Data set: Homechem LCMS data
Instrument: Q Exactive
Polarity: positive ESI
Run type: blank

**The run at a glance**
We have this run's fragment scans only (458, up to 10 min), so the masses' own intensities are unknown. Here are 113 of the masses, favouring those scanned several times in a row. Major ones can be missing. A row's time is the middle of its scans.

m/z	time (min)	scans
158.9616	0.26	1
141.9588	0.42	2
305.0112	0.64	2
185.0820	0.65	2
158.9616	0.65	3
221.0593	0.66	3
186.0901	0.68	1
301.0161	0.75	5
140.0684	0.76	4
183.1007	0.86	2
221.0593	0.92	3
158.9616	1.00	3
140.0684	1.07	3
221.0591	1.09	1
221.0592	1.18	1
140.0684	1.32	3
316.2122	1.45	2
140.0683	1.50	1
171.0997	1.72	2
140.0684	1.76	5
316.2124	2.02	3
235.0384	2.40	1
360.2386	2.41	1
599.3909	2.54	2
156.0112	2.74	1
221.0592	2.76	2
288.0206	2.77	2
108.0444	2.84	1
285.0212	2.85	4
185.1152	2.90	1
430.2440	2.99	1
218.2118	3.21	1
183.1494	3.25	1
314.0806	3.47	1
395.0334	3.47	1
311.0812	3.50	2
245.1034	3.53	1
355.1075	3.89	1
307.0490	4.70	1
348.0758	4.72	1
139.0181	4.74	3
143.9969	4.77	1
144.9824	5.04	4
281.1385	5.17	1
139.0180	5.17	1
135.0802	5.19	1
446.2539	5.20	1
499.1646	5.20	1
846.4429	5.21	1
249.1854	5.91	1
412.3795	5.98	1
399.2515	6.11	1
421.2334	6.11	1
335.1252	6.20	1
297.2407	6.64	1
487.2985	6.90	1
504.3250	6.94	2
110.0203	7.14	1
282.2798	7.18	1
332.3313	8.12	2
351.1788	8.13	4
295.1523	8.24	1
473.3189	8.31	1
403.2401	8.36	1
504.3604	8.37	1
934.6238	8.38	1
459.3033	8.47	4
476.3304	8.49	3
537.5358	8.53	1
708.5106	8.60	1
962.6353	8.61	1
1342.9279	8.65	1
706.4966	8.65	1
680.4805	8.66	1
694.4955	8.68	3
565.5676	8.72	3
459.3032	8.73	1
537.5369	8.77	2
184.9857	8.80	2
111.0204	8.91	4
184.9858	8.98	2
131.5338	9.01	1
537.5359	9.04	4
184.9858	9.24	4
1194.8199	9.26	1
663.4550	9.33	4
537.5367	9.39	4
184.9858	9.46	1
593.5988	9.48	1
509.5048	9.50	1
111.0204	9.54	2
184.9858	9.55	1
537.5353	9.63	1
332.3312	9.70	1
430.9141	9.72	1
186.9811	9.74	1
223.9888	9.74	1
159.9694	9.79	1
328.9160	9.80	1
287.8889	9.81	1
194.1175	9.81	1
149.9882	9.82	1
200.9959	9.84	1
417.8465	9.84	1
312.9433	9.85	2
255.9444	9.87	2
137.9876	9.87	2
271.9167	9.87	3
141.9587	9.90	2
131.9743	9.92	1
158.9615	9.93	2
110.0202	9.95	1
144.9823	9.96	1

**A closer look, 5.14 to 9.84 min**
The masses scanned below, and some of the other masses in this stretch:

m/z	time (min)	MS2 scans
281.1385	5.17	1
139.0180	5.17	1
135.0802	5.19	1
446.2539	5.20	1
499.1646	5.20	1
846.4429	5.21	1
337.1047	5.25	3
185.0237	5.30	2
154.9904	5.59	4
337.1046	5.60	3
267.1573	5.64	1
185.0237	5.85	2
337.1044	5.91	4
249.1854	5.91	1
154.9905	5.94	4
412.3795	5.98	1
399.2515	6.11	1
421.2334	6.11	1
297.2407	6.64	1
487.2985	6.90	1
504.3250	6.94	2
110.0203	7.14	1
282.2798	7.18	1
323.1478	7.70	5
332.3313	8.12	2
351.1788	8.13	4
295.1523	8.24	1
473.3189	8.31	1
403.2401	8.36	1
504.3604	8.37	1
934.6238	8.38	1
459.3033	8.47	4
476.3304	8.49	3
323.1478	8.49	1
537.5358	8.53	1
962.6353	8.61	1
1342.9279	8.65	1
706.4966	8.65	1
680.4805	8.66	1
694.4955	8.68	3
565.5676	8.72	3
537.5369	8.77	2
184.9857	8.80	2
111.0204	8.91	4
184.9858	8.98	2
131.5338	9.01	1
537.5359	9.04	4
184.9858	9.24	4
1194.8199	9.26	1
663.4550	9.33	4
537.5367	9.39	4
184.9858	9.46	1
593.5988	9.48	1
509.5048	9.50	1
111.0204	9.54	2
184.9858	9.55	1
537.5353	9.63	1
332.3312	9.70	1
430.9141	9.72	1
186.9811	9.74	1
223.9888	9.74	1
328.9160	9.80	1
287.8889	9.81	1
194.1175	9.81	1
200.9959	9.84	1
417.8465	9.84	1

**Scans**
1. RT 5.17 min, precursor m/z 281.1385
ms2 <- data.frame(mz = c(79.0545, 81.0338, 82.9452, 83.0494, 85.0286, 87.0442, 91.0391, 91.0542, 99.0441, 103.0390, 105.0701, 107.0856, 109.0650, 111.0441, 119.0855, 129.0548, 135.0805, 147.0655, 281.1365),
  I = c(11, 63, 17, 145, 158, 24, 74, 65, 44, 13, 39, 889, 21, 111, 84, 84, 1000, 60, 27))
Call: Ion formula C15H21O5+; adduct and structure open.
Peak formulas, by exact mass:
81.0338 C5H5O+
83.0494 C5H7O+
85.0286 C4H5O2+
91.0391 C3H7O3+
91.0542 C7H7+
99.0441 C5H7O2+
107.0856 C8H11+
111.0441 C6H7O2+
119.0855 C9H11+
129.0548 C6H9O3+
135.0805 C9H11O+
147.0655 C6H11O4+
281.1365 C15H21O5+ precursor
Structure candidates for C15H22O6 [M+H-H2O]+, most likely first:
Cc1ccc(C2OC(CO)C(O)C(C(O)CO)O2)cc1C, p=0.09
Cc1ccc(C2OCC(O)C(C(O)C(O)CO)O2)c(C)c1, p=0.05
other, p=0.86

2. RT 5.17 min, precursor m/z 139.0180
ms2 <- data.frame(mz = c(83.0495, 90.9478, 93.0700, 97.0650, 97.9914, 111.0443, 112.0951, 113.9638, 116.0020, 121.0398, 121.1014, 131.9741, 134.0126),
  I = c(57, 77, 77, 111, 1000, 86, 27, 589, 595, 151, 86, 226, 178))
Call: No formula scored well. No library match.

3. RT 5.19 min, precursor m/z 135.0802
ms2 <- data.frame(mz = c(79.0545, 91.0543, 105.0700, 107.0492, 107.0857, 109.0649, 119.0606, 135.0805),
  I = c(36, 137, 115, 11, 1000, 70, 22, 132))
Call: Ion formula C9H11O+; adduct and structure open. Likely class: Benzene and substituted derivatives.
Peak formulas, by exact mass:
91.0543 C7H7+
105.0700 C8H9+
107.0857 C8H11+
109.0649 C7H9O+
135.0805 C9H11O+ precursor

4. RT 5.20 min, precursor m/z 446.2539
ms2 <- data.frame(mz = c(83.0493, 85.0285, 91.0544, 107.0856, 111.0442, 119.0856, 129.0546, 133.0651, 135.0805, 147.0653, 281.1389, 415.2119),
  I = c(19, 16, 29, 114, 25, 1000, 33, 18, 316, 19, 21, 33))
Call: Ion C25H36NO6+, likely [M+NH4]+ of C25H32O6; structure open.
Peak formulas, by exact mass:
107.0856 C8H11+
119.0856 C9H11+
135.0805 C9H11O+
Structure candidates for C25H32O6 [M+NH4]+, most likely first:
Cc1ccc(C2OC(C(O)CO)C3OC(c4ccc(C)c(C)c4)OC(C)C3O2)cc1C, p=0.13
Cc1ccc(C2OC3COC(c4ccc(C(C)C)cc4)OC3C(C(O)CO)O2)cc1C, p=0.09
Cc1ccc(C2OCC3OC(c4ccc(C(C)C)cc4)OC(C(O)CO)C3O2)cc1C, p=0.05
other, p=0.73

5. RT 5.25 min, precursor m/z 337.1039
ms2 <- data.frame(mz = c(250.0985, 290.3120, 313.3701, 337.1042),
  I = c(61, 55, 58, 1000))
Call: Ion formula probably C18H18NaO5+. Another ion of the same compound would help confirm this.

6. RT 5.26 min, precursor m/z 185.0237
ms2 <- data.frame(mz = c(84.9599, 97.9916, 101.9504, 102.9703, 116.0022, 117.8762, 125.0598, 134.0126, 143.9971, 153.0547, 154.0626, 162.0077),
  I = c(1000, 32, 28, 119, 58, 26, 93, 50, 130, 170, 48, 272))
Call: Reads as calcium adduct ion (CaC5H9N2O3+).

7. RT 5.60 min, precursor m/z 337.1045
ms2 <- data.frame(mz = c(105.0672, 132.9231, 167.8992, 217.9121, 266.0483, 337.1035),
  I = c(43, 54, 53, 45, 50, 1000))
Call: Ion formula probably C18H18NaO5+. This scan alone may not settle the call.

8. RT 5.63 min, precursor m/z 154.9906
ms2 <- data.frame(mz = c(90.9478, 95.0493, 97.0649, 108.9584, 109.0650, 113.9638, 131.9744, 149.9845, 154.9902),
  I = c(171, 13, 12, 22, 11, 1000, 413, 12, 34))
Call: Likely inorganic or metal-containing ion.

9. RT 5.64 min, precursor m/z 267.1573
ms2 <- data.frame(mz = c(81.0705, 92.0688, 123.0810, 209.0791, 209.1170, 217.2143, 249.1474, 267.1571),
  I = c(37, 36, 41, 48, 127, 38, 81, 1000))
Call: Ion formula C15H23O4+; adduct and structure open. May be an in-source fragment.
Peak formulas, by exact mass:
81.0705 C6H9+
123.0810 C8H11O+
209.1170 C12H17O3+
249.1474 C15H21O3+
267.1571 C15H23O4+ precursor

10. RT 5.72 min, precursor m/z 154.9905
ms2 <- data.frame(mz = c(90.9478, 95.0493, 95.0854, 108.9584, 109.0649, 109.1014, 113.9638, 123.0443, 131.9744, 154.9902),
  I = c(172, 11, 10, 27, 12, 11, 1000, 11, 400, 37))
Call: Reads as iron adduct ion (FeC4H7N2O+).

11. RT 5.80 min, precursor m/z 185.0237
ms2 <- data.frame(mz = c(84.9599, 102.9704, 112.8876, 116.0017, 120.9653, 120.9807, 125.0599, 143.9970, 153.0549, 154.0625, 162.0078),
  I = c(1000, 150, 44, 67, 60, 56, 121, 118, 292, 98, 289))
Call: Reads as calcium adduct ion (CaC5H9N2O3+).

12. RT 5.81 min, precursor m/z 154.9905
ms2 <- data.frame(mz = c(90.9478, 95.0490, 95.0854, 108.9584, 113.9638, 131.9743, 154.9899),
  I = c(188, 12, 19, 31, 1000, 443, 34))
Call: Likely inorganic or metal-containing ion.

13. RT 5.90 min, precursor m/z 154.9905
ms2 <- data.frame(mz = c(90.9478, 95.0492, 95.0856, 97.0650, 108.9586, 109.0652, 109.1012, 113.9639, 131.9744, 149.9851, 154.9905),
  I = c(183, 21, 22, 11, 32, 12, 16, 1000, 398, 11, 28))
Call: Reads as iron adduct ion (FeC4H7N2O+).

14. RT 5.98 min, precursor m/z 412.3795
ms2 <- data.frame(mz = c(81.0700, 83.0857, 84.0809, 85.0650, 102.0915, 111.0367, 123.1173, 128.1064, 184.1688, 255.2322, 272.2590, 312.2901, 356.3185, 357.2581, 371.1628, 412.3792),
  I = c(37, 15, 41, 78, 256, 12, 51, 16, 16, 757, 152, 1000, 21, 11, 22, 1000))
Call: Ion C25H50NO3+, likely [M+H]+ of C25H49NO3; structure open. Likely class: Fatty Acyls.
Peak formulas, by exact mass:
84.0809 C5H10N+
85.0650 C5H9O+
102.0915 C5H12NO+
123.1173 C9H15+
255.2322 C16H31O2+
272.2590 C16H34NO2+
312.2901 C19H38NO2+
412.3792 C25H50NO3+ precursor
Structure candidates for C25H49NO3 [M+H]+, most likely first:
CCCCCCCCCCCCCC(=O)OCCN1C(C)(C)CC(O)CC1(C)C (in silico), p=0.18
other, p=0.82

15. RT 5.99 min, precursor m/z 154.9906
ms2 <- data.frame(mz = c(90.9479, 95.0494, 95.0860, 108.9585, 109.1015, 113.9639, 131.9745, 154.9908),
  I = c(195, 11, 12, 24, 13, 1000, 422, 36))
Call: Likely inorganic or metal-containing ion.

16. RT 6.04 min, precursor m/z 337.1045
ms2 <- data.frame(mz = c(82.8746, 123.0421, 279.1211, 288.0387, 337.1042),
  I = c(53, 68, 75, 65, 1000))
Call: Ion formula probably C18H18NaO5+.

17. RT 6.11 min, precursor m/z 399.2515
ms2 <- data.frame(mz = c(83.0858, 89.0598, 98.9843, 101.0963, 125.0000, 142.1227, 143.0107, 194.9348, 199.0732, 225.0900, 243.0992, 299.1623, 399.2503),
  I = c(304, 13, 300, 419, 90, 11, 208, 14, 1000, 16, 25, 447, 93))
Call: C18H39O7P, seen as [M+H]+. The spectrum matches Tri(butoxyethyl)phosphate, CCCCOCCOP(=O)(OCCOCCCC)OCCOCCCC (MSI level 2).
Peak formulas, by exact mass:
83.0858 C6H11+
98.9843 H4O4P+
101.0963 C6H13O+
125.0000 C2H6O4P+
143.0107 C2H8O5P+
199.0732 C6H16O5P+
243.0992 C8H20O6P+
299.1623 C12H28O6P+
399.2503 C18H40O7P+ precursor

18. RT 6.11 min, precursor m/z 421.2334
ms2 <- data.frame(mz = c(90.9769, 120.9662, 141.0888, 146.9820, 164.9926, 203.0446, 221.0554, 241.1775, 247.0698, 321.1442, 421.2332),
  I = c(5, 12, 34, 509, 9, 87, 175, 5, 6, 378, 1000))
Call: Elutes with scan 17, and together they fit one molecule, C18H39O7P, as [M+H]+ there and [M+Na]+ here. So this ion is probably C18H39NaO7P+.
Peak formulas, by exact mass:
141.0888 C6H14NaO2+
146.9820 C2H5NaO4P+
203.0446 C6H13NaO4P+
221.0554 C6H15NaO5P+
321.1442 C12H27NaO6P+
421.2332 C18H39NaO7P+ precursor
Structure candidates for C18H39O7P [M+Na]+, most likely first:
Tri(butoxyethyl)phosphate, CCCCOCCOP(=O)(OCCOCCCC)OCCOCCCC, p=0.17
other, p=0.83

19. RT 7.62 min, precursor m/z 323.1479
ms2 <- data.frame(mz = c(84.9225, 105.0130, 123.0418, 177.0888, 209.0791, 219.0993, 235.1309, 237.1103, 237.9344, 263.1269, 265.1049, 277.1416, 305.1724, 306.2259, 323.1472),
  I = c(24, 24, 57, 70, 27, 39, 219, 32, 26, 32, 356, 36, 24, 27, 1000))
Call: Ion C15H24NaO6+, likely [M+Na]+ of C15H24O6; structure open.
Peak formulas, by exact mass:
123.0418 C5H8NaO2+
177.0888 C9H14NaO2+
209.0791 C9H14NaO4+
219.0993 C11H16NaO3+
235.1309 C12H20NaO3+
237.1103 C11H18NaO4+
265.1049 C12H18NaO5+
277.1416 C14H22NaO4+
323.1472 C15H24NaO6+ precursor

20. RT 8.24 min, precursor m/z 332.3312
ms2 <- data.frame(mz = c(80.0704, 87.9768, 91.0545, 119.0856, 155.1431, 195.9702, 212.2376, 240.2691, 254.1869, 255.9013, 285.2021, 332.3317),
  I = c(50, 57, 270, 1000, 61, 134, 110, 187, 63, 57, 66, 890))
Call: Ion formula C23H42N+; adduct and structure open.
Peak formulas, by exact mass:
91.0545 C7H7+
119.0856 C9H11+
212.2376 C14H30N+
240.2691 C16H34N+
332.3317 C23H42N+ precursor

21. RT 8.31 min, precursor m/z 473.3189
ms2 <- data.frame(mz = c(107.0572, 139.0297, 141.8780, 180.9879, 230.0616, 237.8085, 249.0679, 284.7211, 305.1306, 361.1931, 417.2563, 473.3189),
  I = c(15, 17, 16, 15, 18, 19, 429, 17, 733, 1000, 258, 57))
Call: Ion C29H46O3P+, likely [M+H]+ of C29H45O3P; structure open.
Peak formulas, by exact mass:
249.0679 C13H14O3P+
305.1306 C17H22O3P+
361.1931 C21H30O3P+
417.2563 C25H38O3P+
473.3189 C29H46O3P+ precursor
Structure candidates for C29H45O3P [M+H]+, most likely first:
CC(C)(C)c1ccc(OP(C)(=O)Oc2ccc(C(C)(C)C)cc2C(C)(C)C)c(C(C)(C)C)c1, p=0.25
bis(2,4-ditert-butylphenyl) methyl phosphite, COP(Oc1ccc(C(C)(C)C)cc1C(C)(C)C)Oc1ccc(C(C)(C)C)cc1C(C)(C)C, p=0.14
Cc1cc(C(C)(C)C)c(OP(O)Oc2ccc(C(C)(C)C)cc2C(C)(C)C)c(C(C)(C)C)c1, p=0.11
other, p=0.50

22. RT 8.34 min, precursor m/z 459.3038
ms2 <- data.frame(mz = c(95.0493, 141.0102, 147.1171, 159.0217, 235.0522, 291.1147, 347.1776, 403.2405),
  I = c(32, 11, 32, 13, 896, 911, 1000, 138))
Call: Ion formula C28H44O3P+; adduct and structure open.
Peak formulas, by exact mass:
235.0522 C12H12O3P+
291.1147 C16H20O3P+
347.1776 C20H28O3P+
403.2405 C24H36O3P+

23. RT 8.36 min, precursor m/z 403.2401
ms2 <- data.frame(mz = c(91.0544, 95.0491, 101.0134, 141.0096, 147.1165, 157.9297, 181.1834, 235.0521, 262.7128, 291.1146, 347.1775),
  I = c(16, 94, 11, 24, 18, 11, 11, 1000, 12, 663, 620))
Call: Ion C24H36O3P+, likely [M+H]+ of C24H35O3P; structure open.
Peak formulas, by exact mass:
235.0521 C12H12O3P+
291.1146 C16H20O3P+
347.1775 C20H28O3P+
Structure candidates for C24H35O3P [M+H]+, most likely first:
CC(C)(C)c1ccc(OP(O)Oc2ccc(C(C)(C)C)cc2C(C)(C)C)cc1, p=0.12
CC(C)(C)c1ccc(OP(O)Oc2ccccc2C(C)(C)C)c(C(C)(C)C)c1, p=0.09
CCCCOP(Oc1ccc(C(C)(C)C)cc1)Oc1ccc(C(C)(C)C)cc1 (in silico), p=0.04
other, p=0.75

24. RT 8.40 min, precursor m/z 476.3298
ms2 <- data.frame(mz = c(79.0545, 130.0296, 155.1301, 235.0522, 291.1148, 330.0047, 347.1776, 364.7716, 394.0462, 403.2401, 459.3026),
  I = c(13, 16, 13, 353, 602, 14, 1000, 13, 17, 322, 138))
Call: Tentatively bis(2,4-ditert-butylphenyl) hydrogen phosphite, CC(C)(C)c1ccc(OP(O)Oc2ccc(C(C)(C)C)cc2C(C)(C)C)c(C(C)(C)C)c1 (C28H43O3P, [M+NH4]+).
Peak formulas, by exact mass:
235.0522 C12H12O3P+
291.1148 C16H20O3P+
347.1776 C20H28O3P+
403.2401 C24H36O3P+
459.3026 C28H44O3P+
Structure candidates for C28H43O3P [M+NH4]+, most likely first:
bis(2,4-ditert-butylphenyl) hydrogen phosphite, CC(C)(C)c1ccc(OP(O)Oc2ccc(C(C)(C)C)cc2C(C)(C)C)c(C(C)(C)C)c1, p=0.57
other, p=0.43

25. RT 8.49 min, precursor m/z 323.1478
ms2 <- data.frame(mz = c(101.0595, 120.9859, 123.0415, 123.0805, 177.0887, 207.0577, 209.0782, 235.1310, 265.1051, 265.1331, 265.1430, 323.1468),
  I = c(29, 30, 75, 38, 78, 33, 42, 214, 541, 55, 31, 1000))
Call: Ion C15H24NaO6+, likely [M+Na]+ of C15H24O6; structure open.
Peak formulas, by exact mass:
101.0595 C5H9O2+
123.0415 C5H8NaO2+
123.0805 C8H11O+
177.0887 C9H14NaO2+
209.0782 C9H14NaO4+
235.1310 C12H20NaO3+
265.1051 C12H18NaO5+
265.1430 C15H21O4+
323.1468 C15H24NaO6+ precursor

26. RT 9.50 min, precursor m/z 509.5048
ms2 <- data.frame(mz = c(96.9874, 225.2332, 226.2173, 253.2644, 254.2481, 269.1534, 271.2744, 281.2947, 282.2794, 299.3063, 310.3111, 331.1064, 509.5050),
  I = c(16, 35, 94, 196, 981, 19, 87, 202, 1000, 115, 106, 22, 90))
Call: Ion C32H65N2O2+, likely [M+H]+ of C32H64N2O2; structure open.
Peak formulas, by exact mass:
226.2173 C14H28NO+
253.2644 C16H33N2+
254.2481 C16H32NO+
271.2744 C16H35N2O+
281.2947 C18H37N2+
282.2794 C18H36NO+
299.3063 C18H39N2O+
310.3111 C20H40NO+
509.5050 C32H65N2O2+ precursor
Structure candidates for C32H64N2O2 [M+H]+, most likely first:
N-[2-(tetradecanoylamino)ethyl]hexadecanamide, CCCCCCCCCCCCCCCC(=O)NCCNC(=O)CCCCCCCCCCCCC, p=0.50
other, p=0.50

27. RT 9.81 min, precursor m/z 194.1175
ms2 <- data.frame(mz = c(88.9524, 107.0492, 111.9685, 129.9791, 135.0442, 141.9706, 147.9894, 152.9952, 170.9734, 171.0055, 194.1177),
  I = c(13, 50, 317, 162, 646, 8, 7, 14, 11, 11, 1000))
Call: Ion formula C11H16NO2+; adduct and structure open.
Peak formulas, by exact mass:
107.0492 C7H7O+
135.0442 C8H7O2+
194.1177 C11H16NO2+ precursor
Structure candidates for C11H16NO2 [M]+, most likely first:
(4-carboxyphenyl)methyl-trimethylazanium, C[N+](C)(C)Cc1ccc(C(=O)O)cc1, p=0.32
other, p=0.68

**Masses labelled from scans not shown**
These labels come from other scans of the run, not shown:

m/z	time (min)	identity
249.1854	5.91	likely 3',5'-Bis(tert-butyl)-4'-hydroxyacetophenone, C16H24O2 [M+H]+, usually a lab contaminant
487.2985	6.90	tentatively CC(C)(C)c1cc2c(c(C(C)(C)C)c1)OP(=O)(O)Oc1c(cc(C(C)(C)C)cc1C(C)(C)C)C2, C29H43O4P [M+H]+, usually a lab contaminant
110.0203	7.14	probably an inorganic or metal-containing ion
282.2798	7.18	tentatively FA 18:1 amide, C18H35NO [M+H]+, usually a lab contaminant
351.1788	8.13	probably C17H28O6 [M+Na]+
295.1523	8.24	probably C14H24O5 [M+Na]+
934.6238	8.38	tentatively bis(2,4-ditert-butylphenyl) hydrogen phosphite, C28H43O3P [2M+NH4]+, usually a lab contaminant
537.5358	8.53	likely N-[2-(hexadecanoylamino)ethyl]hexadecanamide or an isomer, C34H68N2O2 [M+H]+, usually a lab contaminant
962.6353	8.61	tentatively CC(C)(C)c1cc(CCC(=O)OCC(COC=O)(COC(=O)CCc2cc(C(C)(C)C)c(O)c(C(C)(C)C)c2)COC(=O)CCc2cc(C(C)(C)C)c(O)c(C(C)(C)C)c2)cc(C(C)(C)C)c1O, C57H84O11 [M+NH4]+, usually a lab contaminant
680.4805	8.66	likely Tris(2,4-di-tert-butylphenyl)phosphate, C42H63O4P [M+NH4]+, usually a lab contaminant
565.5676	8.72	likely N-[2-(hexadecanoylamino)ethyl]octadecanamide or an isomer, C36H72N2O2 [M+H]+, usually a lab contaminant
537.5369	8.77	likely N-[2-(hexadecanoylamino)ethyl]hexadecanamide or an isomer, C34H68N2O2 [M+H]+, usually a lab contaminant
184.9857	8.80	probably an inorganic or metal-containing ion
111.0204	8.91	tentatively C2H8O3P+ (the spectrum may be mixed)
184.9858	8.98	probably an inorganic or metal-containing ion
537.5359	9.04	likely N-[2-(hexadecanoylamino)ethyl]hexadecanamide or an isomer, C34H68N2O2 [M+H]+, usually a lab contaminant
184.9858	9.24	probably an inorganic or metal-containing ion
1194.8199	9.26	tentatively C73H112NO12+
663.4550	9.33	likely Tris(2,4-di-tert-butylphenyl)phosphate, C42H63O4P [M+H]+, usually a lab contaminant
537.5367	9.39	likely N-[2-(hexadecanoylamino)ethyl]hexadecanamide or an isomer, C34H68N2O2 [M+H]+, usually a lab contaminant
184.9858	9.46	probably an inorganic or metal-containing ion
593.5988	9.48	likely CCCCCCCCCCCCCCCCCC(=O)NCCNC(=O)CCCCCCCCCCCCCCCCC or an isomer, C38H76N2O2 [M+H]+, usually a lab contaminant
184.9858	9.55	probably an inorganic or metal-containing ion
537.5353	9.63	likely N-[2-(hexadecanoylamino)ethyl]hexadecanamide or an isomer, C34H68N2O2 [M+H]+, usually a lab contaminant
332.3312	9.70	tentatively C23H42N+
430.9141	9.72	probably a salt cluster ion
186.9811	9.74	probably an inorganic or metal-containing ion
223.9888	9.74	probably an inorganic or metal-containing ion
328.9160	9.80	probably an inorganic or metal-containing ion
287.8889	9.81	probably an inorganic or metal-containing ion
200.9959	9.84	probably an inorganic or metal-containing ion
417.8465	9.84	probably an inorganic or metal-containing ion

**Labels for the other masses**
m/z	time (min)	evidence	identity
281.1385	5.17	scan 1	C15H21O5+
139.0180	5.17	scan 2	unknown
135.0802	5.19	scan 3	C9H11O+
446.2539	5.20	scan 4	probably C25H32O6 [M+NH4]+
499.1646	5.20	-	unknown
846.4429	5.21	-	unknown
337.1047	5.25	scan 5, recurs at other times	tentatively C18H18NaO5+ (perhaps background, or a peak's tail)
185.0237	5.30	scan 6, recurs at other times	probably a calcium adduct ion (perhaps background, or a peak's tail)
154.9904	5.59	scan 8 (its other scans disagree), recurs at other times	probably an inorganic or metal-containing ion (perhaps background, or a peak's tail)
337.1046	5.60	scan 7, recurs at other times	tentatively C18H18NaO5+ (perhaps background, or a peak's tail)
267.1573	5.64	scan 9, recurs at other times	probably C15H23O4+ (perhaps background, or a peak's tail)
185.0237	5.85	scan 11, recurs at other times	probably a calcium adduct ion (perhaps background, or a peak's tail)
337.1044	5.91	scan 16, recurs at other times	tentatively C18H18NaO5+ (perhaps background, or a peak's tail)
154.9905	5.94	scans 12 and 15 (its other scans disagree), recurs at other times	probably an inorganic or metal-containing ion (perhaps background, or a peak's tail)
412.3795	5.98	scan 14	probably C25H49NO3 [M+H]+
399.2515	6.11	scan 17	putatively Tri(butoxyethyl)phosphate, C18H39O7P [M+H]+, usually a lab contaminant
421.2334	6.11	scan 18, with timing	probably [M+Na]+ of the molecule that gives 399.2515 (putatively Tri(butoxyethyl)phosphate), usually a lab contaminant
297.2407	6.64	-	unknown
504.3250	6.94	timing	probably [M+NH4]+ of the molecule that gives 487.2985 (C29H43O4P), usually a lab contaminant
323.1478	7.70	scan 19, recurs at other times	probably C15H24O6 [M+Na]+ (perhaps background, or a peak's tail)
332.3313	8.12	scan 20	C23H42N+
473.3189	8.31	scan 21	probably C29H45O3P [M+H]+
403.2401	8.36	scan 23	probably C24H35O3P [M+H]+
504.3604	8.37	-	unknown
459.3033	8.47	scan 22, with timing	probably [M+H]+ of the molecule that gives 476.3304 (C28H43O3P), usually a lab contaminant
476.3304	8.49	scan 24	tentatively bis(2,4-ditert-butylphenyl) hydrogen phosphite, C28H43O3P [M+NH4]+, usually a lab contaminant
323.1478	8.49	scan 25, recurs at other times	probably C15H24O6 [M+Na]+ (perhaps background, or a peak's tail)
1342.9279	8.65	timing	probably [2M+NH4]+ of the molecule that gives 680.4805 (likely Tris(2,4-di-tert-butylphenyl)phosphate), usually a lab contaminant
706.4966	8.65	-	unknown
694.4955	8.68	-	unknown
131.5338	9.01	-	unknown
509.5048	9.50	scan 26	probably C32H64N2O2 [M+H]+
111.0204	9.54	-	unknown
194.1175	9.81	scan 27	C11H16NO2+

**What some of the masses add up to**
- At 6.11 min, 2 masses probably come from one molecule, putatively Tri(butoxyethyl)phosphate (C18H39O7P), usually a lab contaminant: 399.2515 [M+H]+ and 421.2334 [M+Na]+.
- At 6.90 min, 2 masses probably come from one molecule, tentatively CC(C)(C)c1cc2c(c(C(C)(C)C)c1)OP(=O)(O)Oc1c(cc(C(C)(C)C)cc1C(C)(C)C)C2 (C29H43O4P), usually a lab contaminant: 487.2985 [M+H]+ and 504.3250 [M+NH4]+.
- At 8.49 min, 2 masses probably come from one molecule, tentatively bis(2,4-ditert-butylphenyl) hydrogen phosphite (C28H43O3P), usually a lab contaminant: 476.3304 [M+NH4]+ and 459.3033 [M+H]+.
- At 8.66 min, 2 masses probably come from one molecule, likely Tris(2,4-di-tert-butylphenyl)phosphate (C42H63O4P), usually a lab contaminant: 680.4805 [M+NH4]+ and 1342.9279 [2M+NH4]+.